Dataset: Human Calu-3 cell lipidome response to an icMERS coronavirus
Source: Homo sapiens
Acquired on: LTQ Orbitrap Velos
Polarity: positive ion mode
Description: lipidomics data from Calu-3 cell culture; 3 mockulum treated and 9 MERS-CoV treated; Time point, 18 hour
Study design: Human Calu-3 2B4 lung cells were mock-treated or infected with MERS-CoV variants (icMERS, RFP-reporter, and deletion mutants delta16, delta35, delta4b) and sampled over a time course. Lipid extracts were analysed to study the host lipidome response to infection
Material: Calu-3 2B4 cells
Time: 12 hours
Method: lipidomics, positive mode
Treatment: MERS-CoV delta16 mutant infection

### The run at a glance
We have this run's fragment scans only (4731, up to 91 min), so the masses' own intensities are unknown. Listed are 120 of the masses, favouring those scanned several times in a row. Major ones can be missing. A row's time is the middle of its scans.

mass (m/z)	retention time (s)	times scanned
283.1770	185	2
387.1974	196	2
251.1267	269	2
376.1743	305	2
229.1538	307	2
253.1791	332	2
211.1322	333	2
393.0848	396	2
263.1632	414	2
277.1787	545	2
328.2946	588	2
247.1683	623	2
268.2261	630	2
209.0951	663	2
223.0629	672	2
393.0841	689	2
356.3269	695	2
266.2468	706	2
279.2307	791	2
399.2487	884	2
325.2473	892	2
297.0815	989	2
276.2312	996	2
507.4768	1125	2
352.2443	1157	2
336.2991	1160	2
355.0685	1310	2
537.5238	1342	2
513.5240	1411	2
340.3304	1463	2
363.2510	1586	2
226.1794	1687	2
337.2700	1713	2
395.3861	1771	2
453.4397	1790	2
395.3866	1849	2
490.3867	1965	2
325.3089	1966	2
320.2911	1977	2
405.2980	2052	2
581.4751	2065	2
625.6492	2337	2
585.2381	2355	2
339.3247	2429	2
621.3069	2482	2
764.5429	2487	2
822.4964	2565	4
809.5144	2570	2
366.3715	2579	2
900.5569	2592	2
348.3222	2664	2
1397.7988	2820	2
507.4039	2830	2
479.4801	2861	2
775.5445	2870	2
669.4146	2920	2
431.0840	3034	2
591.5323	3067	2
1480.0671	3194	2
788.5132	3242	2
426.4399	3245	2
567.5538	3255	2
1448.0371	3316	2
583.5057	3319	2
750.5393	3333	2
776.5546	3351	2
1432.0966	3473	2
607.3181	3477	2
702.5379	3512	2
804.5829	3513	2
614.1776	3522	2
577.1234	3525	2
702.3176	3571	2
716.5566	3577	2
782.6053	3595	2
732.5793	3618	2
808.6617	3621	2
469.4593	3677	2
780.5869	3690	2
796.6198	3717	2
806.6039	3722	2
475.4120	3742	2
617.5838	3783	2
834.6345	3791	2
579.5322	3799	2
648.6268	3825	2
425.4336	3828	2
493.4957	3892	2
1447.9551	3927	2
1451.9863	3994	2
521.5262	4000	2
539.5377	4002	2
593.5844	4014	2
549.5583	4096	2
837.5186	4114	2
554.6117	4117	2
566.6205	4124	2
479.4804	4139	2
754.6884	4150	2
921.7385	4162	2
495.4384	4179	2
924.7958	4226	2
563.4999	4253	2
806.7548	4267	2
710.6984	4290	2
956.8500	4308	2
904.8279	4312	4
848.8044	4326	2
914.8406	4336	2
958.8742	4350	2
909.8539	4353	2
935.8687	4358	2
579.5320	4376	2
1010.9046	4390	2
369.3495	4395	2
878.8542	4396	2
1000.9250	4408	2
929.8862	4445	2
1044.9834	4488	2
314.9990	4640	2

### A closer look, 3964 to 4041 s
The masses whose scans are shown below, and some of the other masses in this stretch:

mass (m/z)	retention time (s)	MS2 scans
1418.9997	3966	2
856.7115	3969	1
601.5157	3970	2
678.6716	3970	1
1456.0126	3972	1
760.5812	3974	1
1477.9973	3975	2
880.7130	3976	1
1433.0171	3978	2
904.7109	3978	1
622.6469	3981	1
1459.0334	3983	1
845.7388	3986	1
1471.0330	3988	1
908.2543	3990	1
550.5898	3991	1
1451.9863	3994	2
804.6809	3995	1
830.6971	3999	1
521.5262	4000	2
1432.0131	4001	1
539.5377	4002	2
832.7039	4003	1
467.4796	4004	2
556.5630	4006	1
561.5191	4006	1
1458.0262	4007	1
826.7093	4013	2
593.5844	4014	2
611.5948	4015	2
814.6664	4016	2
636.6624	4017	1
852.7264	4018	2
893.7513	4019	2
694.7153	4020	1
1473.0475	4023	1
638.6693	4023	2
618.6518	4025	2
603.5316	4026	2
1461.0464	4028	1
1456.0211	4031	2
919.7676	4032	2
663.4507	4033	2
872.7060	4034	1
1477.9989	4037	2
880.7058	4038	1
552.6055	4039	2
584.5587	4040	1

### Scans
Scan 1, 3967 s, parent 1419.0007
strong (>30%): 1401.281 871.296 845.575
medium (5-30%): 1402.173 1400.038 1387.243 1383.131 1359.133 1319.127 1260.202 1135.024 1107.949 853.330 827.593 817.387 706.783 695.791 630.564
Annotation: Tentative composition C77H146NO17P2+. Some main peaks are unassigned, so the spectrum may be mixed.

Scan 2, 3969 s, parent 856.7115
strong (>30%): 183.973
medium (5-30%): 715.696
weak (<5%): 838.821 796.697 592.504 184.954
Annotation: Tentative composition C50H99NO7P+. Some main peaks are unassigned, so the spectrum may be mixed.

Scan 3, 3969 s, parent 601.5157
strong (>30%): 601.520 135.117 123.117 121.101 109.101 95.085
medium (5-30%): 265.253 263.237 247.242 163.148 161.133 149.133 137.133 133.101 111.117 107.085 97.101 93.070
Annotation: C39H69O4+; most likely C39H70O5 as [M+H-H2O]+. No structure assigned. Confidence 0.84.
Peak formulas, by exact mass:
601.520 C39H69O4+ precursor
265.253 C18H33O+
263.237 C18H31O+
247.242 C18H31+
163.148 C12H19+
161.133 C12H17+
149.133 C11H17+
137.133 C10H17+
135.117 C10H15+
133.101 C10H13+
123.117 C9H15+
121.101 C9H13+
111.117 C8H15+
109.101 C8H13+
107.085 C8H11+
97.101 C7H13+
95.085 C7H11+
93.070 C7H9+

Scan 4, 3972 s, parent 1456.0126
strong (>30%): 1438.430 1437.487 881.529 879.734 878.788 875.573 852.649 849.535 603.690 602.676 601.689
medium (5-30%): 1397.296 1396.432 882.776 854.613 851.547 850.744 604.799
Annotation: Tentative composition C81H149O17P2+. Another ion of the same compound would help confirm this. Some main peaks are unassigned, so the spectrum may be mixed.

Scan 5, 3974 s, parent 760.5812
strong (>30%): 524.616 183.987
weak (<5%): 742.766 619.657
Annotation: Ion formula C42H83NO8P+; adduct and structure open.

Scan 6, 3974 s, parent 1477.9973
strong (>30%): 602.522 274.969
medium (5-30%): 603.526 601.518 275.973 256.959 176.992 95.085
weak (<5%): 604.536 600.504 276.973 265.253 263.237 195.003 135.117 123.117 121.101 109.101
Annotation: A weak lead: CL 72:5, C81H148O17P2, [M+Na]+. Confidence 0.56.
Peak formulas, by exact mass:
274.969 C3H10NaO9P2+
265.253 C18H33O+
256.959 C3H8NaO8P2+
195.003 C3H9NaO6P+
176.992 C3H7NaO5P+
109.101 C8H13+
95.085 C7H11+

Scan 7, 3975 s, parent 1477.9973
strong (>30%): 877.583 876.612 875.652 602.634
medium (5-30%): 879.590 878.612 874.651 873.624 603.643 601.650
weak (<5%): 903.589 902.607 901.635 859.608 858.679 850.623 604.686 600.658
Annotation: Tentative composition C81H148NaO17P2+. A better scan would help confirm this. Some main peaks are unassigned, so the spectrum may be mixed.

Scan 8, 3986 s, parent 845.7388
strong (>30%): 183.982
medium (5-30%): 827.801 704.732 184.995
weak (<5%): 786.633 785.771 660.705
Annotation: Tentative composition C49H102N2O6P+. A better scan would help confirm this.

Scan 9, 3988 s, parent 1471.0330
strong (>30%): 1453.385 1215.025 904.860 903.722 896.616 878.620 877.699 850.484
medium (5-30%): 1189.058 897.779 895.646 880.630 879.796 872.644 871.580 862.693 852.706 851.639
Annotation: Tentative composition C81H150NO17P2+. A better scan would help confirm this. Some main peaks are unassigned, so the spectrum may be mixed.

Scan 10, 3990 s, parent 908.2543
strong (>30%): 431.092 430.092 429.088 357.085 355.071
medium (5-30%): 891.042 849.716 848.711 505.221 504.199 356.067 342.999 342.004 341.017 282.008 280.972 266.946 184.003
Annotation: Likely siloxane background ion. A better scan would help confirm this. Confidence 0.93.

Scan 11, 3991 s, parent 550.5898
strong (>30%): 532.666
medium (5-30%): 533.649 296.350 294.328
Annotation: Ion formula C37H76NO+; adduct and structure open. A better scan would help confirm this.

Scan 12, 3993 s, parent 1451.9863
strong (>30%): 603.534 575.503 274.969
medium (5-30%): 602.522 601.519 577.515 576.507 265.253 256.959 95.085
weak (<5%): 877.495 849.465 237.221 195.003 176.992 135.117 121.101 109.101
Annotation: C79H146NaO17P2+; most likely C79H146O17P2 as [M+Na]+. No structure assigned. Confidence 0.78. Class: Glycerophospholipids.
Peak formulas, by exact mass:
274.969 C3H10NaO9P2+
265.253 C18H33O+
256.959 C3H8NaO8P2+
95.085 C7H11+

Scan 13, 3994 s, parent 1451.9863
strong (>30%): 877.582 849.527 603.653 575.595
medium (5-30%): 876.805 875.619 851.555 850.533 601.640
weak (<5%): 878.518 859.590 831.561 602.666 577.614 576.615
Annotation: Tentative composition C79H146NaO17P2+. A better scan would help confirm this. Some main peaks are unassigned, so the spectrum may be mixed.

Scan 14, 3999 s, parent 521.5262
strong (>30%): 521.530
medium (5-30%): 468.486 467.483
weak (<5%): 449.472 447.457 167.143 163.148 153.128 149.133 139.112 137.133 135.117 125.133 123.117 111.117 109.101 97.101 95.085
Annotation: Candidate ion formulas, none certain: C35H69O2+ 0.84. If C35H69O2+: assigned ions: 467.483 C31H63O2+, 449.472 C31H61O+, 447.457 C31H59O+, 167.143 C11H19O+, 163.148 C12H19+, 153.128 C10H17O+, 149.133 C11H17+, 139.112 C9H15O+, 137.133 C10H17+, 135.117 C10H15+, 125.133 C9H17+, 123.117 C9H15+, 111.117 C8H15+, 109.101 C8H13+, 97.101 C7H13+, 95.085 C7H11+. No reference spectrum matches.

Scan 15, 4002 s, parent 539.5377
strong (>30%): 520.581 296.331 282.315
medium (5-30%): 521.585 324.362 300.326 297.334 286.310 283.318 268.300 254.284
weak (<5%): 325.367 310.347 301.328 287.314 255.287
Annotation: Ion formula C35H71O3+; adduct and structure open. A better scan would help confirm this.

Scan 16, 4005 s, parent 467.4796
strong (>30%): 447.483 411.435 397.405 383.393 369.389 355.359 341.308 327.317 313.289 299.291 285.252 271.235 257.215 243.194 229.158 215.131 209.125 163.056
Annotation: Tentative composition C31H63O2+. A better scan would help confirm this. Some main peaks are unassigned, so the spectrum may be mixed.

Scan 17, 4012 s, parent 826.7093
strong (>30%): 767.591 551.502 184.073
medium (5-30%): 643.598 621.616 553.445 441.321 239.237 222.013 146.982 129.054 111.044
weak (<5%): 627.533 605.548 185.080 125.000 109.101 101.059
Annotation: Low-mass fragments fit 129.054 C6H9O3+, 111.044 C6H7O2+. No formula scored well. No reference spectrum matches.

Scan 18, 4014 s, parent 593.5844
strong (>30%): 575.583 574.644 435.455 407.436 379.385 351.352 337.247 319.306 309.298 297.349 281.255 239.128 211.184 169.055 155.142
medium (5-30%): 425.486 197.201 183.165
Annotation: Tentative composition C39H77O3+. A better scan would help confirm this.

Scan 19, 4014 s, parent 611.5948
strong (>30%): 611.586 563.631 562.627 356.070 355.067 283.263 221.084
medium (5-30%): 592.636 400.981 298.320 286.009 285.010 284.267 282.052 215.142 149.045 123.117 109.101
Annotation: Low-mass fragments fit 123.117 C9H15+, 109.101 C8H13+. No formula scored well. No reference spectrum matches.

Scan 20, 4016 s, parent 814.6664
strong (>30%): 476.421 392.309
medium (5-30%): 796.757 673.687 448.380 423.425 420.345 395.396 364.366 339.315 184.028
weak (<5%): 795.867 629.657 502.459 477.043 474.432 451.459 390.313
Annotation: Ion formula C47H93NO7P+; adduct and structure open. A better scan would help confirm this. Confidence 0.95.
Peak formulas, by exact mass:
673.687 C46H89O2+ (loss of CH4NO5P)
629.657 C44H85O+ (loss of C3H8NO6P)
476.421 C27H59NO3P+
390.313 C21H45NO3P+

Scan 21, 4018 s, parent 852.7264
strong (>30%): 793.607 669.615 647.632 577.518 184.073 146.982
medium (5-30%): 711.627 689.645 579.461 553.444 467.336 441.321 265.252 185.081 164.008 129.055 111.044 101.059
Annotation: Low-mass fragments fit 129.055 C6H9O3+, 111.044 C6H7O2+. No formula scored well. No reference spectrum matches.

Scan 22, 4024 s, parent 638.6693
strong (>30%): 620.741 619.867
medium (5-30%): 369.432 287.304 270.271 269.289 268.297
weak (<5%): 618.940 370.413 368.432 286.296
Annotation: Likely inorganic or metal-containing ion. Confidence 0.80.

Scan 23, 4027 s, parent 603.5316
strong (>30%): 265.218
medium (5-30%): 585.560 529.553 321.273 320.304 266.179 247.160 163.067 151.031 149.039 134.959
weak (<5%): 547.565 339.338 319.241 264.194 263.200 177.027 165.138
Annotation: Tentative composition C39H71O4+.

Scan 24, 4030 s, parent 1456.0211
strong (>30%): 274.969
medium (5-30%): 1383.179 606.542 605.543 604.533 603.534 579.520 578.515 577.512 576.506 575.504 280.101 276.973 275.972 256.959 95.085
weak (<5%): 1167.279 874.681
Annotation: Tentative composition C81H149O17P2+. Another ion of the same compound would help confirm this.

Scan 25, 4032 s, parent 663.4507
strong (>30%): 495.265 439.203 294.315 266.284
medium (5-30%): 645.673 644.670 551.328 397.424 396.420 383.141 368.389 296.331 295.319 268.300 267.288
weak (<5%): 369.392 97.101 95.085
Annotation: C42H64O4P+; most likely C42H63O4P as [M+H]+. No structure assigned. Confidence 0.87.
Ranked candidates for C42H63O4P [M+H]+:
Tris(2,4-di-tert-butylphenyl)phosphate, CC(C)(C)c1ccc(OP(=O)(Oc2ccc(C(C)(C)C)cc2C(C)(C)C)Oc2ccc(C(C)(C)C)cc2C(C)(C)C)c(C(C)(C)C)c1 23%
tris(2,5-ditert-butylphenyl) phosphate, CC(C)(C)c1ccc(C(C)(C)C)c(OP(=O)(Oc2cc(C(C)(C)C)ccc2C(C)(C)C)Oc2cc(C(C)(C)C)ccc2C(C)(C)C)c1 3%
none of these 74%
Peak formulas, by exact mass:
551.328 C34H48O4P+ (loss of C8H16)
495.265 C30H40O4P+ (loss of C12H24)
439.203 C26H32O4P+
383.141 C22H24O4P+
95.085 C7H11+

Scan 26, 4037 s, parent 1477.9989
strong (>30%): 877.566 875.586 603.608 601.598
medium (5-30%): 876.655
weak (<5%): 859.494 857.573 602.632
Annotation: Tentative composition C81H148NaO17P2+. A better scan would help confirm this. Some main peaks are unassigned, so the spectrum may be mixed.

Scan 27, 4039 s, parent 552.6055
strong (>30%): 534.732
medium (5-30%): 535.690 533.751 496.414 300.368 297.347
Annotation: Likely inorganic or metal-containing ion. Confidence 0.80.

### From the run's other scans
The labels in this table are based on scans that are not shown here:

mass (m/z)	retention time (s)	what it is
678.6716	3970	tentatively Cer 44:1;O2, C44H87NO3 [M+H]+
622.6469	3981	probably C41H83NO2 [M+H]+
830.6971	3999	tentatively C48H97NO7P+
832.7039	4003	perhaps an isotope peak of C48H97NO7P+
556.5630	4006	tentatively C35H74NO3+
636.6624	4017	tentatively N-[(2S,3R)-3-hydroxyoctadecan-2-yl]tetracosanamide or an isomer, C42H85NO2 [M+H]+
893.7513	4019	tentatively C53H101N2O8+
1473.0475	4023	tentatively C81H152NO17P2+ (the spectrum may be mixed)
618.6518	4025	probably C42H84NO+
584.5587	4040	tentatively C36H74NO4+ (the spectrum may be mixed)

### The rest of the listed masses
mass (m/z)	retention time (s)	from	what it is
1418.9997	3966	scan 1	tentatively C77H146NO17P2+ (the spectrum may be mixed)
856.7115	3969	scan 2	tentatively C50H99NO7P+ (the spectrum may be mixed)
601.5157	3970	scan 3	probably C39H70O5 [M+H-H2O]+
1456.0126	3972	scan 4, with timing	probably [M+H]+ of the molecule that gives 1477.9973 (tentatively CL 72:5)
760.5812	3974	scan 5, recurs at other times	probably C42H83NO8P+ (perhaps background, or a peak's tail)
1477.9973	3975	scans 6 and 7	tentatively CL 72:5, C81H148O17P2 [M+Na]+
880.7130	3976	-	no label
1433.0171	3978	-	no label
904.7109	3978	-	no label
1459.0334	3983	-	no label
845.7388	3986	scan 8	tentatively C49H102N2O6P+
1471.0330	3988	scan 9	tentatively C81H150NO17P2+ (the spectrum may be mixed)
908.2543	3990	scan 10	probably a siloxane background ion
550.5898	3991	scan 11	probably C37H76NO+
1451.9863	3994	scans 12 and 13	probably C79H146O17P2 [M+Na]+
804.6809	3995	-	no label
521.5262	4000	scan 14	no label
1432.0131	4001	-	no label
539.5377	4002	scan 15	probably C35H71O3+
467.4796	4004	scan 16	tentatively C31H63O2+ (the spectrum may be mixed)
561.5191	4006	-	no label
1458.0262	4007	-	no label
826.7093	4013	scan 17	no label
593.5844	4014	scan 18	tentatively C39H77O3+
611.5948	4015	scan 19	no label
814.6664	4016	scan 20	probably C47H93NO7P+
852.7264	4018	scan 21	no label
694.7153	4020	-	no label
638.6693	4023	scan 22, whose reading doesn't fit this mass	no label
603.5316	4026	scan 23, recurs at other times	tentatively C39H71O4+ (perhaps background, or a peak's tail)
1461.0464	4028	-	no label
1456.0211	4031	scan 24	tentatively C81H149O17P2+
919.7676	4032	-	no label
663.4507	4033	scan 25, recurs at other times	probably C42H63O4P [M+H]+ (perhaps background, or a peak's tail)
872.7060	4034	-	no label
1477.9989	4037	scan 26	tentatively C81H148NaO17P2+ (the spectrum may be mixed)
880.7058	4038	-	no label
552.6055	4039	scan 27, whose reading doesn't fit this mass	no label

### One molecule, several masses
- At 3975 s, 2 masses probably come from one molecule, tentatively CL 72:5 (C81H148O17P2): 1477.9973 [M+Na]+ and 1456.0126 [M+H]+.